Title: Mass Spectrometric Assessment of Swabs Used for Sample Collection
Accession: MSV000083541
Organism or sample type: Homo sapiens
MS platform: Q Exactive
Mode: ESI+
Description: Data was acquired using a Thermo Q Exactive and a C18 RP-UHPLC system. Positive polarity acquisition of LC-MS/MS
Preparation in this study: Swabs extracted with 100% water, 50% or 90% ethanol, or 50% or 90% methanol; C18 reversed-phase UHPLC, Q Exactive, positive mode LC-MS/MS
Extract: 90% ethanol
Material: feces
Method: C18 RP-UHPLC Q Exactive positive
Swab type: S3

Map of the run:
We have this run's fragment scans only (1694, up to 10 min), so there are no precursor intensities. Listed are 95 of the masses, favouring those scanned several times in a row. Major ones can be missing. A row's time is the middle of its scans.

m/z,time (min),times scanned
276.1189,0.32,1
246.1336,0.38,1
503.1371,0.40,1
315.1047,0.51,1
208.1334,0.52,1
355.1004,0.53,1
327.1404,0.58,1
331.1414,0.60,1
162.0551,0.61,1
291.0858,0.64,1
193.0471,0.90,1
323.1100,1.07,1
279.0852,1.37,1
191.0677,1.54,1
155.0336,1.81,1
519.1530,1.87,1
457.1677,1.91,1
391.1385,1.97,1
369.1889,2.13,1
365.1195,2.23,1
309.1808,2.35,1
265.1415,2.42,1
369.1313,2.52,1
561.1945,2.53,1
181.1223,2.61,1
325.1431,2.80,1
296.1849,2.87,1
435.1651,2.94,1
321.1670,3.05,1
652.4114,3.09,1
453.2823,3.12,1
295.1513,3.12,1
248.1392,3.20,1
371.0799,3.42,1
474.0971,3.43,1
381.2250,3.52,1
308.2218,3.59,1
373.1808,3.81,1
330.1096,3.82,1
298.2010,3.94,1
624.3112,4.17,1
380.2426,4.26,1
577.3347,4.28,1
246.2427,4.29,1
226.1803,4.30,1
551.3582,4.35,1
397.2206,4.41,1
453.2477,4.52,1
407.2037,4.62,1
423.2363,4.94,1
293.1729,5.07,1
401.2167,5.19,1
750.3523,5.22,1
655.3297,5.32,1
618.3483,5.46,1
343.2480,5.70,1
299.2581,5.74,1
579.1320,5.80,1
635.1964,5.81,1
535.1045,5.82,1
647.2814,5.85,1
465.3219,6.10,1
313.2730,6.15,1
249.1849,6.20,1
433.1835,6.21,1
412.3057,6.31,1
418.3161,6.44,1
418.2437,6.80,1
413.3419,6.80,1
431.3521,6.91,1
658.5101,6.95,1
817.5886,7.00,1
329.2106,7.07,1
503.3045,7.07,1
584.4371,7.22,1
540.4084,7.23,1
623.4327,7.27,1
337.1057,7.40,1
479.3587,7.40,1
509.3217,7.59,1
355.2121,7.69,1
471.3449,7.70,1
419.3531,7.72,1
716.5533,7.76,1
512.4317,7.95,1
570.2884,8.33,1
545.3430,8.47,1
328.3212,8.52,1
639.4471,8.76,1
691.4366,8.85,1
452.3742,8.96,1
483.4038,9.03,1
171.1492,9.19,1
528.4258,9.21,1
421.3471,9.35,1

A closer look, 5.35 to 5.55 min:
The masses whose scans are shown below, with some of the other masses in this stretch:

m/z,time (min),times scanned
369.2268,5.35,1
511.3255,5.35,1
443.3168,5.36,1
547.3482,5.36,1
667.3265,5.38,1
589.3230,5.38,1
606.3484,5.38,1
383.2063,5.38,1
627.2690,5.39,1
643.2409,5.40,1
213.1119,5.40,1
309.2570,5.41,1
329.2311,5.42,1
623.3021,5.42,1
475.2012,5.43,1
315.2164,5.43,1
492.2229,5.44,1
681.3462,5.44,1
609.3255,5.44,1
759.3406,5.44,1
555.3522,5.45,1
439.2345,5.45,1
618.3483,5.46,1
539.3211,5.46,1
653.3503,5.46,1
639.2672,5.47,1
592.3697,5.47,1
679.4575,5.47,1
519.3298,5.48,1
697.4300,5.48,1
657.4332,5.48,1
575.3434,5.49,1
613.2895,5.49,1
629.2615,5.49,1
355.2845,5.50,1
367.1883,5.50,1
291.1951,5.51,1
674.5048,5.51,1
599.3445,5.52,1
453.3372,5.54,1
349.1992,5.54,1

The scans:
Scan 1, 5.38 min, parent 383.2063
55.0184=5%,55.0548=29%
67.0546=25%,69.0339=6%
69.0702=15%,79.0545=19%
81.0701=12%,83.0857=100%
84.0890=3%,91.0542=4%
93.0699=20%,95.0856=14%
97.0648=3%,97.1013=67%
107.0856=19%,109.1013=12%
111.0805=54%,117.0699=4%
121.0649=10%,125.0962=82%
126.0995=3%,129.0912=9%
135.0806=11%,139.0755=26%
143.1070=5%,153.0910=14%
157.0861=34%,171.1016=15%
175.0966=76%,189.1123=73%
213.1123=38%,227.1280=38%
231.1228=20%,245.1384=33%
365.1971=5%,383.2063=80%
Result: Level 4: C20H31O7+.
Annotated peaks:
- m/z 383.2063 C20H31O7+ (precursor)
- m/z 365.1971 C20H29O6+ (H2O lost)
- m/z 245.1384 C12H21O5+
- m/z 231.1228 C11H19O5+
- m/z 227.1280 C12H19O4+
- m/z 213.1123 C11H17O4+
- m/z 189.1123 C9H17O4+
- m/z 175.0966 C8H15O4+
- m/z 171.1016 C9H15O3+
- m/z 157.0861 C8H13O3+
- m/z 153.0910 C9H13O2+
- m/z 143.1070 C8H15O2+
- m/z 139.0755 C8H11O2+
- m/z 135.0806 C9H11O+
- m/z 129.0912 C7H13O2+
- m/z 121.0649 C8H9O+
- m/z 111.0805 C7H11O+
- m/z 109.1013 C8H13+
- m/z 107.0856 C8H11+
- m/z 97.1013 C7H13+
- m/z 95.0856 C7H11+
- m/z 93.0699 C7H9+
- m/z 83.0857 C6H11+
- m/z 81.0701 C6H9+
- m/z 79.0545 C6H7+
- m/z 69.0702 C5H9+
- m/z 69.0339 C4H5O+
- m/z 67.0546 C5H7+
- m/z 55.0548 C4H7+
- m/z 55.0184 C3H3O+

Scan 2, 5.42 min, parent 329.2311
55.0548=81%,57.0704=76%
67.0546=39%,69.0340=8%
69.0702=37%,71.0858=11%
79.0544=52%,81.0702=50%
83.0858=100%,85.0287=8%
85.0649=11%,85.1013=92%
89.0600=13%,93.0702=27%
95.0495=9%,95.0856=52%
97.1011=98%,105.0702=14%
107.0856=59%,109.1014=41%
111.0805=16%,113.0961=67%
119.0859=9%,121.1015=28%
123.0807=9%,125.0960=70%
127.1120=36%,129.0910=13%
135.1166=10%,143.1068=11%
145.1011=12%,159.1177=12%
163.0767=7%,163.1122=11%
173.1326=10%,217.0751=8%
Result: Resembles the [M+H]+ spectrum of FA 18:2;O (m/z 297.2424); the precursor differs by +O2. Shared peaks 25, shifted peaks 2. That gives C18H32O5 ([M+H]+). The scaffold is a hypothesis.
Annotated peaks:
- m/z 173.1326 C13H17+
- m/z 159.1177 C12H15+
- m/z 145.1011 C11H13+
- m/z 143.1068 C8H15O2+
- m/z 135.1166 C10H15+
- m/z 129.0910 C7H13O2+
- m/z 119.0859 C9H11+
- m/z 111.0805 C7H11O+
- m/z 109.1014 C8H13+
- m/z 107.0856 C8H11+
- m/z 105.0702 C8H9+
- m/z 97.1011 C7H13+
- m/z 95.0856 C7H11+
- m/z 93.0702 C7H9+
- m/z 85.1013 C6H13+
- m/z 85.0649 C5H9O+
- m/z 83.0858 C6H11+
- m/z 81.0702 C6H9+
- m/z 79.0544 C6H7+
- m/z 71.0858 C5H11+
- m/z 69.0702 C5H9+
- m/z 69.0340 C4H5O+
- m/z 67.0546 C5H7+
- m/z 57.0704 C4H9+
- m/z 55.0548 C4H7+

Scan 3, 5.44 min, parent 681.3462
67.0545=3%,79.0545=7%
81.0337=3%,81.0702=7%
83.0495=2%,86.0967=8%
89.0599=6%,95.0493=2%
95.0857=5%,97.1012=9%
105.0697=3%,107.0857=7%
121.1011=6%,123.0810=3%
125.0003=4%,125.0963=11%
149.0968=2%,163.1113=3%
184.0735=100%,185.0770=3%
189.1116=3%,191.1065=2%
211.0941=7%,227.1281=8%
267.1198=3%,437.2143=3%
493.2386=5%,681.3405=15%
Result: Low-mass fragments fit 107.0857 C8H11+, 97.1012 C7H13+, 95.0857 C7H11+, 89.0599 C4H9O2+, 86.0967 C5H12N+, 81.0702 C6H9+, 79.0545 C6H7+. No formula scored well. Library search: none.

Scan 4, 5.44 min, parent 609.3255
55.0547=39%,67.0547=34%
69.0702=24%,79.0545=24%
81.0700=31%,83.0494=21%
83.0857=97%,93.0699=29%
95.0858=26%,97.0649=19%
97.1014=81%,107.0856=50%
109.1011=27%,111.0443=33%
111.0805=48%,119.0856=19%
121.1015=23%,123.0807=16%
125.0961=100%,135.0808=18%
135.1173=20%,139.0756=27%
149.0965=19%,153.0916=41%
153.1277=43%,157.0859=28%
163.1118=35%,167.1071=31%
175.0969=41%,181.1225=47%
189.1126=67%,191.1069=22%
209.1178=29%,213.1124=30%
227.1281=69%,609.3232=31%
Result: Candidate ion formulas, none certain: C32H49O11+ 0.54. The first would be C32H48O11 as [M+H]+. Under C32H49O11+: fragments: 227.1281 C12H19O4+, 213.1124 C11H17O4+, 209.1178 C12H17O3+, 191.1069 C12H15O2+, 189.1126 C9H17O4+, 181.1225 C11H17O2+, 175.0969 C8H15O4+, 167.1071 C10H15O2+, 163.1118 C11H15O+, 157.0859 C8H13O3+, 153.1277 C10H17O+, 153.0916 C9H13O2+, 149.0965 C10H13O+, 139.0756 C8H11O2+, 135.1173 C10H15+, 135.0808 C9H11O+, 123.0807 C8H11O+, 119.0856 C9H11+, 111.0805 C7H11O+, 111.0443 C6H7O2+, 109.1011 C8H13+, 107.0856 C8H11+, 97.1014 C7H13+, 97.0649 C6H9O+, 95.0858 C7H11+, 93.0699 C7H9+, 83.0857 C6H11+, 83.0494 C5H7O+, 81.0700 C6H9+, 79.0545 C6H7+, 69.0702 C5H9+, 67.0547 C5H7+, 55.0547 C4H7+. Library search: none.

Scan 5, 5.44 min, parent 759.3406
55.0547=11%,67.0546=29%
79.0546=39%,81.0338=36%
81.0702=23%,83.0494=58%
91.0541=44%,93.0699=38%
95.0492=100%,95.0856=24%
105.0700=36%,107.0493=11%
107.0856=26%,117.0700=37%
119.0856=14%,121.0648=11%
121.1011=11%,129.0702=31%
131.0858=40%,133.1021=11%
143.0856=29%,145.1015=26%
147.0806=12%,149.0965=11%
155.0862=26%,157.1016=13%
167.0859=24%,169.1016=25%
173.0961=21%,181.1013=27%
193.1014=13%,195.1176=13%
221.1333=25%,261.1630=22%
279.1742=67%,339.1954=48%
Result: Low-mass fragments fit 169.1016 C13H13+, 157.1016 C12H13+, 155.0862 C12H11+, 149.0965 C10H13O+, 145.1015 C11H13+, 143.0856 C11H11+, 131.0858 C10H11+, 129.0702 C10H9+, 121.0648 C8H9O+, 119.0856 C9H11+, 117.0700 C9H9+, 107.0856 C8H11+, 107.0493 C7H7O+, 105.0700 C8H9+, 95.0856 C7H11+, 95.0492 C6H7O+, 93.0699 C7H9+, 91.0541 C7H7+, 83.0494 C5H7O+, 81.0702 C6H9+, 81.0338 C5H5O+, 79.0546 C6H7+, 67.0546 C5H7+, 55.0547 C4H7+. Possible markers: 91.0541 (benzyl or tropylium). Candidate ion formulas, none certain: C36H55O17+ 0.20. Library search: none.

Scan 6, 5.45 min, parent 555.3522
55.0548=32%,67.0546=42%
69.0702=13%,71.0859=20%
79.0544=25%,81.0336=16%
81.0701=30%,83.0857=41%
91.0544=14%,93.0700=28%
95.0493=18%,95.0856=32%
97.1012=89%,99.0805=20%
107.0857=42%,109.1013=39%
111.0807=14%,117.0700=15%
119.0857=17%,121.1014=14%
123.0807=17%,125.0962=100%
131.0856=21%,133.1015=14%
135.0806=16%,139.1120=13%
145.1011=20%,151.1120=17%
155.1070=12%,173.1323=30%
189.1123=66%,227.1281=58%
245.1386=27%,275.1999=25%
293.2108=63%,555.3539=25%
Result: Ion formula probably C30H51O9+.
Annotated peaks:
- m/z 555.3539 C30H51O9+ (precursor)
- m/z 293.2108 C18H29O3+
- m/z 275.1999 C18H27O2+
- m/z 245.1386 C12H21O5+
- m/z 227.1281 C12H19O4+
- m/z 189.1123 C9H17O4+
- m/z 173.1323 C13H17+
- m/z 155.1070 C9H15O2+
- m/z 151.1120 C10H15O+
- m/z 145.1011 C11H13+
- m/z 139.1120 C9H15O+
- m/z 135.0806 C9H11O+
- m/z 133.1015 C10H13+
- m/z 131.0856 C10H11+
- m/z 123.0807 C8H11O+
- m/z 119.0857 C9H11+
- m/z 117.0700 C9H9+
- m/z 111.0807 C7H11O+
- m/z 109.1013 C8H13+
- m/z 107.0857 C8H11+
- m/z 99.0805 C6H11O+
- m/z 97.1012 C7H13+
- m/z 95.0856 C7H11+
- m/z 95.0493 C6H7O+
- m/z 93.0700 C7H9+
- m/z 91.0544 C7H7+
- m/z 83.0857 C6H11+
- m/z 81.0701 C6H9+
- m/z 81.0336 C5H5O+
- m/z 79.0544 C6H7+
- m/z 71.0859 C5H11+
- m/z 69.0702 C5H9+
- m/z 67.0546 C5H7+
- m/z 55.0548 C4H7+

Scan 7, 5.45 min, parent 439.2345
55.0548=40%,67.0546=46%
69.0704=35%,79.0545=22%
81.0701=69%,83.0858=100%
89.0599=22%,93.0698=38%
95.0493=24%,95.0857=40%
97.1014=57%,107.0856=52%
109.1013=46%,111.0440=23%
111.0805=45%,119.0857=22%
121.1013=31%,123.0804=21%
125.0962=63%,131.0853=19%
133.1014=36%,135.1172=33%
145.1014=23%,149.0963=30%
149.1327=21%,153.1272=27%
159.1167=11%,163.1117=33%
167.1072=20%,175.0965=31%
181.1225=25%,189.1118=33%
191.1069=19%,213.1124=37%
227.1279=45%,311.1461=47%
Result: Low-mass fragments fit 159.1167 C12H15+, 149.1327 C11H17+, 149.0963 C10H13O+, 145.1014 C11H13+, 135.1172 C10H15+, 133.1014 C10H13+, 131.0853 C10H11+, 119.0857 C9H11+, 111.0805 C7H11O+, 109.1013 C8H13+, 107.0856 C8H11+, 97.1014 C7H13+, 95.0857 C7H11+, 95.0493 C6H7O+, 93.0698 C7H9+, 89.0599 C4H9O2+, 83.0858 C6H11+, 81.0701 C6H9+, 79.0545 C6H7+, 69.0704 C5H9+, 67.0546 C5H7+, 55.0548 C4H7+. Possible markers: 89.0599 (polyethylene glycol unit). Candidate ion formulas, none certain: C23H35O8+ 0.25. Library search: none.

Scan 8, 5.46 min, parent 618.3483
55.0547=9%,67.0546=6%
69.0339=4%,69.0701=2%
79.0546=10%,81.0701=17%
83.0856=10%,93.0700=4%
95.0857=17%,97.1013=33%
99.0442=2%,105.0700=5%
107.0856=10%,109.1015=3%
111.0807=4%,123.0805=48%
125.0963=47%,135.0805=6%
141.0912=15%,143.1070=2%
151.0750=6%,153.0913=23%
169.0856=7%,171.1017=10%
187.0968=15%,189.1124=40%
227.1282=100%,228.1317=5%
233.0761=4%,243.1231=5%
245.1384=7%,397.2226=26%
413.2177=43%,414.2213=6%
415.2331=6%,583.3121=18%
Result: Ion formula probably C30H52NO12+. This ion alone may not settle the call.
Annotated peaks:
- m/z 583.3121 C30H47O11+ (H2O + NH3 lost)
- m/z 415.2331 C21H35O8+
- m/z 413.2177 C21H33O8+
- m/z 397.2226 C21H33O7+
- m/z 245.1384 C12H21O5+
- m/z 243.1231 C12H19O5+
- m/z 227.1282 C12H19O4+
- m/z 189.1124 C9H17O4+
- m/z 187.0968 C9H15O4+
- m/z 171.1017 C9H15O3+
- m/z 169.0856 C9H13O3+
- m/z 153.0913 C9H13O2+
- m/z 151.0750 C9H11O2+
- m/z 141.0912 C8H13O2+
- m/z 135.0805 C9H11O+
- m/z 123.0805 C8H11O+
- m/z 111.0807 C7H11O+
- m/z 107.0856 C8H11+
- m/z 105.0700 C8H9+
- m/z 97.1013 C7H13+
- m/z 95.0857 C7H11+
- m/z 93.0700 C7H9+
- m/z 83.0856 C6H11+
- m/z 81.0701 C6H9+
- m/z 79.0546 C6H7+
- m/z 69.0339 C4H5O+
- m/z 67.0546 C5H7+
- m/z 55.0547 C4H7+

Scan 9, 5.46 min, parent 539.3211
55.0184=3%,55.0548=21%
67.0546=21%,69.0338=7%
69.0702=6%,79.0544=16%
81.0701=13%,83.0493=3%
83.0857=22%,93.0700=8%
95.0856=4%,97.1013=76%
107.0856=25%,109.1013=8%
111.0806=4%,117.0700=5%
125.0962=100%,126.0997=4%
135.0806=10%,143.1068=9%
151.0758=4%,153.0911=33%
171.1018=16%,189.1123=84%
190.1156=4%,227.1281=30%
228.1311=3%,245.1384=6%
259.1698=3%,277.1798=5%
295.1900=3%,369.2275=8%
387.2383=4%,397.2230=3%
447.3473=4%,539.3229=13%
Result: Ion formula probably C29H47O9+. This ion alone may not settle the call.
Annotated peaks:
- m/z 539.3229 C29H47O9+ (precursor)
- m/z 369.2275 C20H33O6+
- m/z 277.1798 C17H25O3+
- m/z 245.1384 C12H21O5+
- m/z 227.1281 C12H19O4+
- m/z 189.1123 C9H17O4+
- m/z 171.1018 C9H15O3+
- m/z 153.0911 C9H13O2+
- m/z 143.1068 C8H15O2+
- m/z 135.0806 C9H11O+
- m/z 117.0700 C9H9+
- m/z 109.1013 C8H13+
- m/z 107.0856 C8H11+
- m/z 97.1013 C7H13+
- m/z 95.0856 C7H11+
- m/z 93.0700 C7H9+
- m/z 83.0857 C6H11+
- m/z 81.0701 C6H9+
- m/z 79.0544 C6H7+
- m/z 69.0702 C5H9+
- m/z 69.0338 C4H5O+
- m/z 67.0546 C5H7+
- m/z 55.0548 C4H7+

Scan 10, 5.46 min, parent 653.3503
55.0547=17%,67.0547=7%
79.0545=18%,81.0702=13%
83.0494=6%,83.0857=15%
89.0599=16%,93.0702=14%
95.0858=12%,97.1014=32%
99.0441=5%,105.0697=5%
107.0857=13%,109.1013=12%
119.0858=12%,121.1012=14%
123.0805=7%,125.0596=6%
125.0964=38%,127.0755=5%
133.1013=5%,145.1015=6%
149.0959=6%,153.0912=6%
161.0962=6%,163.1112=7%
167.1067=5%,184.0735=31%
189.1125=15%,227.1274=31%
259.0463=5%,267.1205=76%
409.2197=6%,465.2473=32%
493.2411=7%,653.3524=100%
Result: Low-mass fragments fit 145.1015 C11H13+, 133.1013 C10H13+, 127.0755 C7H11O2+, 123.0805 C8H11O+, 119.0858 C9H11+, 109.1013 C8H13+, 107.0857 C8H11+, 105.0697 C8H9+, 99.0441 C5H7O2+, 97.1014 C7H13+, 95.0858 C7H11+, 93.0702 C7H9+, 89.0599 C4H9O2+, 83.0857 C6H11+, 83.0494 C5H7O+, 81.0702 C6H9+, 79.0545 C6H7+, 67.0547 C5H7+, 55.0547 C4H7+. Possible markers: 89.0599 (polyethylene glycol unit). Candidate ion formulas, none certain: C32H54NaO12+ 0.20. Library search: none.

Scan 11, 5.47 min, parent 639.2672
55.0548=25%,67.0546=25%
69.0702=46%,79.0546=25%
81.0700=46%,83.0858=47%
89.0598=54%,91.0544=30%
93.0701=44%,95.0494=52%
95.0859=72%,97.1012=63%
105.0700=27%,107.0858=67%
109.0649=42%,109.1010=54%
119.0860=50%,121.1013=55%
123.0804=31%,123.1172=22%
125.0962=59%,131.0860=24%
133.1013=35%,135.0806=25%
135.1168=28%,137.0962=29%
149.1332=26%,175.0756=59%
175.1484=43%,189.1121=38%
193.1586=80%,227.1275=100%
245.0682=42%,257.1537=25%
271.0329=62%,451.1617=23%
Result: Low-mass fragments fit 149.1332 C11H17+, 137.0962 C9H13O+, 135.1168 C10H15+, 135.0806 C9H11O+, 133.1013 C10H13+, 131.0860 C10H11+, 123.1172 C9H15+, 119.0860 C9H11+, 109.1010 C8H13+, 109.0649 C7H9O+, 107.0858 C8H11+, 105.0700 C8H9+, 97.1012 C7H13+, 95.0859 C7H11+, 95.0494 C6H7O+, 93.0701 C7H9+, 91.0544 C7H7+, 89.0598 C4H9O2+, 83.0858 C6H11+, 81.0700 C6H9+, 79.0546 C6H7+, 69.0702 C5H9+, 67.0546 C5H7+, 55.0548 C4H7+. Possible markers: 91.0544 (benzyl or tropylium), 89.0598 (polyethylene glycol unit). No formula scored well. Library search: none.

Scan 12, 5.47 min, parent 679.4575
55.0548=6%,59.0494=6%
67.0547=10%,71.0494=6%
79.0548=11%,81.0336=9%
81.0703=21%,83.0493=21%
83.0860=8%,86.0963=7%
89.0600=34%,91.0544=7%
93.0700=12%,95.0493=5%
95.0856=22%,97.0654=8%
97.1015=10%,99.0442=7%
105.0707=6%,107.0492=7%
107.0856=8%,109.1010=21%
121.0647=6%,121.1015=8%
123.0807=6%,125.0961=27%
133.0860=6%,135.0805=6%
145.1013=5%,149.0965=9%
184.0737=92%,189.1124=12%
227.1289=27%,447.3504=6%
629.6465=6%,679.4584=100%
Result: Low-mass fragments fit 149.0965 C10H13O+, 145.1013 C11H13+, 135.0805 C9H11O+, 133.0860 C6H13O3+, 123.0807 C8H11O+, 109.1010 C8H13+, 107.0856 C8H11+, 107.0492 C7H7O+, 105.0707 C8H9+, 99.0442 C5H7O2+, 97.1015 C7H13+, 97.0654 C6H9O+, 95.0856 C7H11+, 95.0493 C6H7O+, 93.0700 C7H9+, 91.0544 C7H7+, 89.0600 C4H9O2+, 86.0963 C5H12N+, 83.0860 C6H11+, 83.0493 C5H7O+, 81.0703 C6H9+, 81.0336 C5H5O+, 79.0548 C6H7+, 71.0494 C4H7O+, 67.0547 C5H7+, 59.0494 C3H7O+, 55.0548 C4H7+. Possible markers: 89.0600 (polyethylene glycol unit). Candidate ion formulas, none certain: C42H63O7+ 0.47. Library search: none.

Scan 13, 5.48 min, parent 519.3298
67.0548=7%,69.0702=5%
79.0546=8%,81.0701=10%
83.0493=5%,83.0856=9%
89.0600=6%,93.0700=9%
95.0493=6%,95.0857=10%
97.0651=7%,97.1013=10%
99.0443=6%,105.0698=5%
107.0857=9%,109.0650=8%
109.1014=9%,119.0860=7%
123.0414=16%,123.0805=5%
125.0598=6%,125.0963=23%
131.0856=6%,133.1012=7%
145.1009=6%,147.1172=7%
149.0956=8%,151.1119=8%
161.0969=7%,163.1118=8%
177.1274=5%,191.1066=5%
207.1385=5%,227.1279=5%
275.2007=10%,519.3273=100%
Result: Low-mass fragments fit 151.1119 C10H15O+, 147.1172 C11H15+, 145.1009 C11H13+, 133.1012 C10H13+, 131.0856 C10H11+, 125.0598 C7H9O2+, 123.0805 C8H11O+, 119.0860 C9H11+, 109.1014 C8H13+, 109.0650 C7H9O+, 107.0857 C8H11+, 105.0698 C8H9+, 99.0443 C5H7O2+, 97.1013 C7H13+, 97.0651 C6H9O+, 95.0857 C7H11+, 95.0493 C6H7O+, 93.0700 C7H9+, 89.0600 C4H9O2+, 83.0856 C6H11+, 83.0493 C5H7O+, 81.0701 C6H9+, 79.0546 C6H7+, 69.0702 C5H9+, 67.0548 C5H7+. Possible markers: 89.0600 (polyethylene glycol unit). No formula scored well. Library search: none.

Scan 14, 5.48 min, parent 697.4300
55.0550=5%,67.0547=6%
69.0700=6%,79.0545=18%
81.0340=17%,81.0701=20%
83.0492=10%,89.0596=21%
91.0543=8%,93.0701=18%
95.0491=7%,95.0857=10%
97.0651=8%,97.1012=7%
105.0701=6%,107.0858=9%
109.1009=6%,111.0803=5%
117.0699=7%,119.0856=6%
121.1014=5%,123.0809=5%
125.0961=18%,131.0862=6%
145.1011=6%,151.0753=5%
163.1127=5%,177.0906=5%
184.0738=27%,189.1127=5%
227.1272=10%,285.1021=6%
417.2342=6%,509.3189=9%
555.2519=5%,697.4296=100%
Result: Candidate ion formulas, none certain: C41H61O9+ 0.62. The first would be C41H60O9 as [M+H]+. Under C41H61O9+: assigned ions: 227.1272 C12H19O4+, 189.1127 C9H17O4+, 177.0906 C11H13O2+, 163.1127 C11H15O+, 151.0753 C9H11O2+, 145.1011 C11H13+, 131.0862 C10H11+, 123.0809 C8H11O+, 119.0856 C9H11+, 117.0699 C9H9+, 111.0803 C7H11O+, 109.1009 C8H13+, 107.0858 C8H11+, 105.0701 C8H9+, 97.1012 C7H13+, 97.0651 C6H9O+, 95.0857 C7H11+, 95.0491 C6H7O+, 93.0701 C7H9+, 91.0543 C7H7+, 83.0492 C5H7O+, 81.0701 C6H9+, 81.0340 C5H5O+, 79.0545 C6H7+, 69.0700 C5H9+, 67.0547 C5H7+, 55.0550 C4H7+. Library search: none.

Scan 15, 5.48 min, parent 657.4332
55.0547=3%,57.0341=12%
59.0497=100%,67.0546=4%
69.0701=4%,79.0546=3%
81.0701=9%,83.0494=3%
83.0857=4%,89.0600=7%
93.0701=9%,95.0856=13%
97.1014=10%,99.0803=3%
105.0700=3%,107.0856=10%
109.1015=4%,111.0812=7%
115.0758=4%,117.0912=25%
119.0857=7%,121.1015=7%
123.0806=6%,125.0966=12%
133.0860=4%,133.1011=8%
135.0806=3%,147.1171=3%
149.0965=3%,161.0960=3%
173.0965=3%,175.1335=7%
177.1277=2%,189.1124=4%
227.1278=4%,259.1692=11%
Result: Low-mass fragments fit 133.1011 C10H13+, 123.0806 C8H11O+, 119.0857 C9H11+, 117.0912 C6H13O2+, 111.0812 C7H11O+, 107.0856 C8H11+, 97.1014 C7H13+, 95.0856 C7H11+, 93.0701 C7H9+, 89.0600 C4H9O2+, 81.0701 C6H9+, 59.0497 C3H7O+, 57.0341 C3H5O+. Candidate ion formulas, none certain: C32H66O11P+ 0.14; C37H62NaO8+ 0.13. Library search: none.

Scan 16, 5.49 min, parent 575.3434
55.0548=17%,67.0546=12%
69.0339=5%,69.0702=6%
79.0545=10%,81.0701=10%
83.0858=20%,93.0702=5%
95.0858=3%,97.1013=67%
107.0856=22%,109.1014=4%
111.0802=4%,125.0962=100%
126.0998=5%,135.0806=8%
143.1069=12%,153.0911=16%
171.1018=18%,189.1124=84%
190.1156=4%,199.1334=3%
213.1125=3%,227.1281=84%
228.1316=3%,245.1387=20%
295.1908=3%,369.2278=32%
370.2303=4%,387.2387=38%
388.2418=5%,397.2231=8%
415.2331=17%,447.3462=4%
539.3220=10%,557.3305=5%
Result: Ion formula probably C29H51O11+.
Annotated peaks:
- m/z 557.3305 C29H49O10+ (H2O lost)
- m/z 539.3220 C29H47O9+ (2 H2O lost)
- m/z 415.2331 C21H35O8+
- m/z 397.2231 C21H33O7+
- m/z 387.2387 C20H35O7+
- m/z 369.2278 C20H33O6+
- m/z 245.1387 C12H21O5+
- m/z 227.1281 C12H19O4+
- m/z 189.1124 C9H17O4+
- m/z 171.1018 C9H15O3+
- m/z 153.0911 C9H13O2+
- m/z 143.1069 C8H15O2+
- m/z 135.0806 C9H11O+
- m/z 111.0802 C7H11O+
- m/z 107.0856 C8H11+
- m/z 97.1013 C7H13+
- m/z 93.0702 C7H9+
- m/z 83.0858 C6H11+
- m/z 81.0701 C6H9+
- m/z 79.0545 C6H7+
- m/z 69.0702 C5H9+
- m/z 69.0339 C4H5O+
- m/z 67.0546 C5H7+
- m/z 55.0548 C4H7+

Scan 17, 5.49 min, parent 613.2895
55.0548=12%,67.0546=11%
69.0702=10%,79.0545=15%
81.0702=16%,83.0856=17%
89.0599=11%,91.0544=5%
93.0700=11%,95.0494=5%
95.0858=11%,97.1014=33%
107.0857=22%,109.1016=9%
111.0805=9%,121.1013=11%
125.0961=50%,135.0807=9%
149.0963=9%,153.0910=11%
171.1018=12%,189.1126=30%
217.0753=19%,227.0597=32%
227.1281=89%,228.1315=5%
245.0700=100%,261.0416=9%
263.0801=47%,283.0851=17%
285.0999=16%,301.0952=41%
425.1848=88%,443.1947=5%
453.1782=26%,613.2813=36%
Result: Low-mass fragments fit 171.1018 C9H15O3+, 149.0963 C10H13O+, 135.0807 C9H11O+, 111.0805 C7H11O+, 109.1016 C8H13+, 107.0857 C8H11+, 97.1014 C7H13+, 95.0858 C7H11+, 95.0494 C6H7O+, 93.0700 C7H9+, 91.0544 C7H7+, 89.0599 C4H9O2+, 83.0856 C6H11+, 81.0702 C6H9+, 79.0545 C6H7+, 69.0702 C5H9+, 67.0546 C5H7+, 55.0548 C4H7+. No formula scored well. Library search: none.

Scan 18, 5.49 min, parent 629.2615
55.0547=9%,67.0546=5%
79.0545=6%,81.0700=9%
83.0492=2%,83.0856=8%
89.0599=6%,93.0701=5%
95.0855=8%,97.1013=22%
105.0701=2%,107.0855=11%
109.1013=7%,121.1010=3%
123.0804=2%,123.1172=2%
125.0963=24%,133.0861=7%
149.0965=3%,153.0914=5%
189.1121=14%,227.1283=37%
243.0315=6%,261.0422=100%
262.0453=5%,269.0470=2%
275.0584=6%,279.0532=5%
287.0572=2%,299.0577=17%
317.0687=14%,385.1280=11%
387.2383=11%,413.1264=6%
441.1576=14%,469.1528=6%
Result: Low-mass fragments fit 133.0861 C6H13O3+, 109.1013 C8H13+, 107.0855 C8H11+, 97.1013 C7H13+, 95.0855 C7H11+, 93.0701 C7H9+, 89.0599 C4H9O2+, 83.0856 C6H11+, 81.0700 C6H9+, 79.0545 C6H7+, 55.0547 C4H7+. No formula scored well. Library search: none.

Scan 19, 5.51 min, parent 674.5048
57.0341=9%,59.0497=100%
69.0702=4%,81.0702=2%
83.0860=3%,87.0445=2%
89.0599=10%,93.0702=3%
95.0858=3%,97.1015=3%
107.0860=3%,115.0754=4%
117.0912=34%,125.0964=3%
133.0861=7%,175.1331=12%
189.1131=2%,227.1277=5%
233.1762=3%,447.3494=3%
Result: C33H68O12, seen as [M+NH4]+; assigned to PPG (11), CC(O)COC(C)COC(C)COC(C)COC(C)COC(C)COC(C)COC(C)COC(C)COC(C)COC(C)CO.
Annotated peaks:
- m/z 227.1277 C12H19O4+
- m/z 175.1331 C9H19O3+
- m/z 133.0861 C6H13O3+
- m/z 117.0912 C6H13O2+
- m/z 115.0754 C6H11O2+
- m/z 89.0599 C4H9O2+ (piece *COC(C)CO)
- m/z 59.0497 C3H7O+
- m/z 57.0341 C3H5O+
Chance of each structure for C33H68O12 [M+NH4]+:
- PPG (11), CC(O)COC(C)COC(C)COC(C)COC(C)COC(C)COC(C)COC(C)COC(C)COC(C)COC(C)CO (0.92)
- something else (0.08)

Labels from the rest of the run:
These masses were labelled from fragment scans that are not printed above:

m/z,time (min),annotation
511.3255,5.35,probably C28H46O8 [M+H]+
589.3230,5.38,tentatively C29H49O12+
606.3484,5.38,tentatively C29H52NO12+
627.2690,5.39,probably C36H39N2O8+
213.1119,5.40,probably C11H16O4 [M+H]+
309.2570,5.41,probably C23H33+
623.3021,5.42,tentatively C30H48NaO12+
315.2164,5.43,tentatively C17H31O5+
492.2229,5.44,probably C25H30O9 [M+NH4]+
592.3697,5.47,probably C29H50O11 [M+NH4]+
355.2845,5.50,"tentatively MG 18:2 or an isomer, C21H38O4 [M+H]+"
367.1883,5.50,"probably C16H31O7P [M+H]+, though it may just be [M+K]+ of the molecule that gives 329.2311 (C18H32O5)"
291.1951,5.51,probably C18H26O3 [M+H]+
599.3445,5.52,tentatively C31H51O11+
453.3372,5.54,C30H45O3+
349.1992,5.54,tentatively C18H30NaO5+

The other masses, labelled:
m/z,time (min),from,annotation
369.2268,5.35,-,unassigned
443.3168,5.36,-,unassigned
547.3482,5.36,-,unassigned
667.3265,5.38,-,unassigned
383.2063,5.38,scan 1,C20H31O7+
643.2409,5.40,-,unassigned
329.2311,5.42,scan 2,probably C18H32O5 [M+H]+
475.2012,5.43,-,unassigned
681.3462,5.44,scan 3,unassigned
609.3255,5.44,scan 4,unassigned
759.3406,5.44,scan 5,unassigned
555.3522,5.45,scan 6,tentatively C30H51O9+
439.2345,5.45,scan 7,unassigned
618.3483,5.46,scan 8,tentatively C30H52NO12+
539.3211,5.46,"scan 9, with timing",probably [M+H-2H2O]+ of the molecule that gives 592.3697 (C29H50O11)
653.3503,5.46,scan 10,unassigned
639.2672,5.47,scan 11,unassigned
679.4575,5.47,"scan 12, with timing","probably [M+Na]+ of the molecule that gives 674.5048 (PPG (11)), usually a lab contaminant"
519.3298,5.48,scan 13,unassigned
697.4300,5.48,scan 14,unassigned
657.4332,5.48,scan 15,unassigned
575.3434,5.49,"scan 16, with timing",probably [M+H]+ of the molecule that gives 592.3697 (C29H50O11)
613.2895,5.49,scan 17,unassigned
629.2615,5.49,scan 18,unassigned
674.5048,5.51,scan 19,"PPG (11), C33H68O12 [M+NH4]+, usually a lab contaminant"

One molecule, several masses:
- At 5.47 min, 3 masses probably come from one molecule, C29H50O11: 592.3697 [M+NH4]+, 575.3434 [M+H]+ and 539.3211 [M+H-2H2O]+.
- At 5.51 min, 2 masses probably come from one molecule, PPG (11) (C33H68O12), usually a lab contaminant: 674.5048 [M+NH4]+ and 679.4575 [M+Na]+.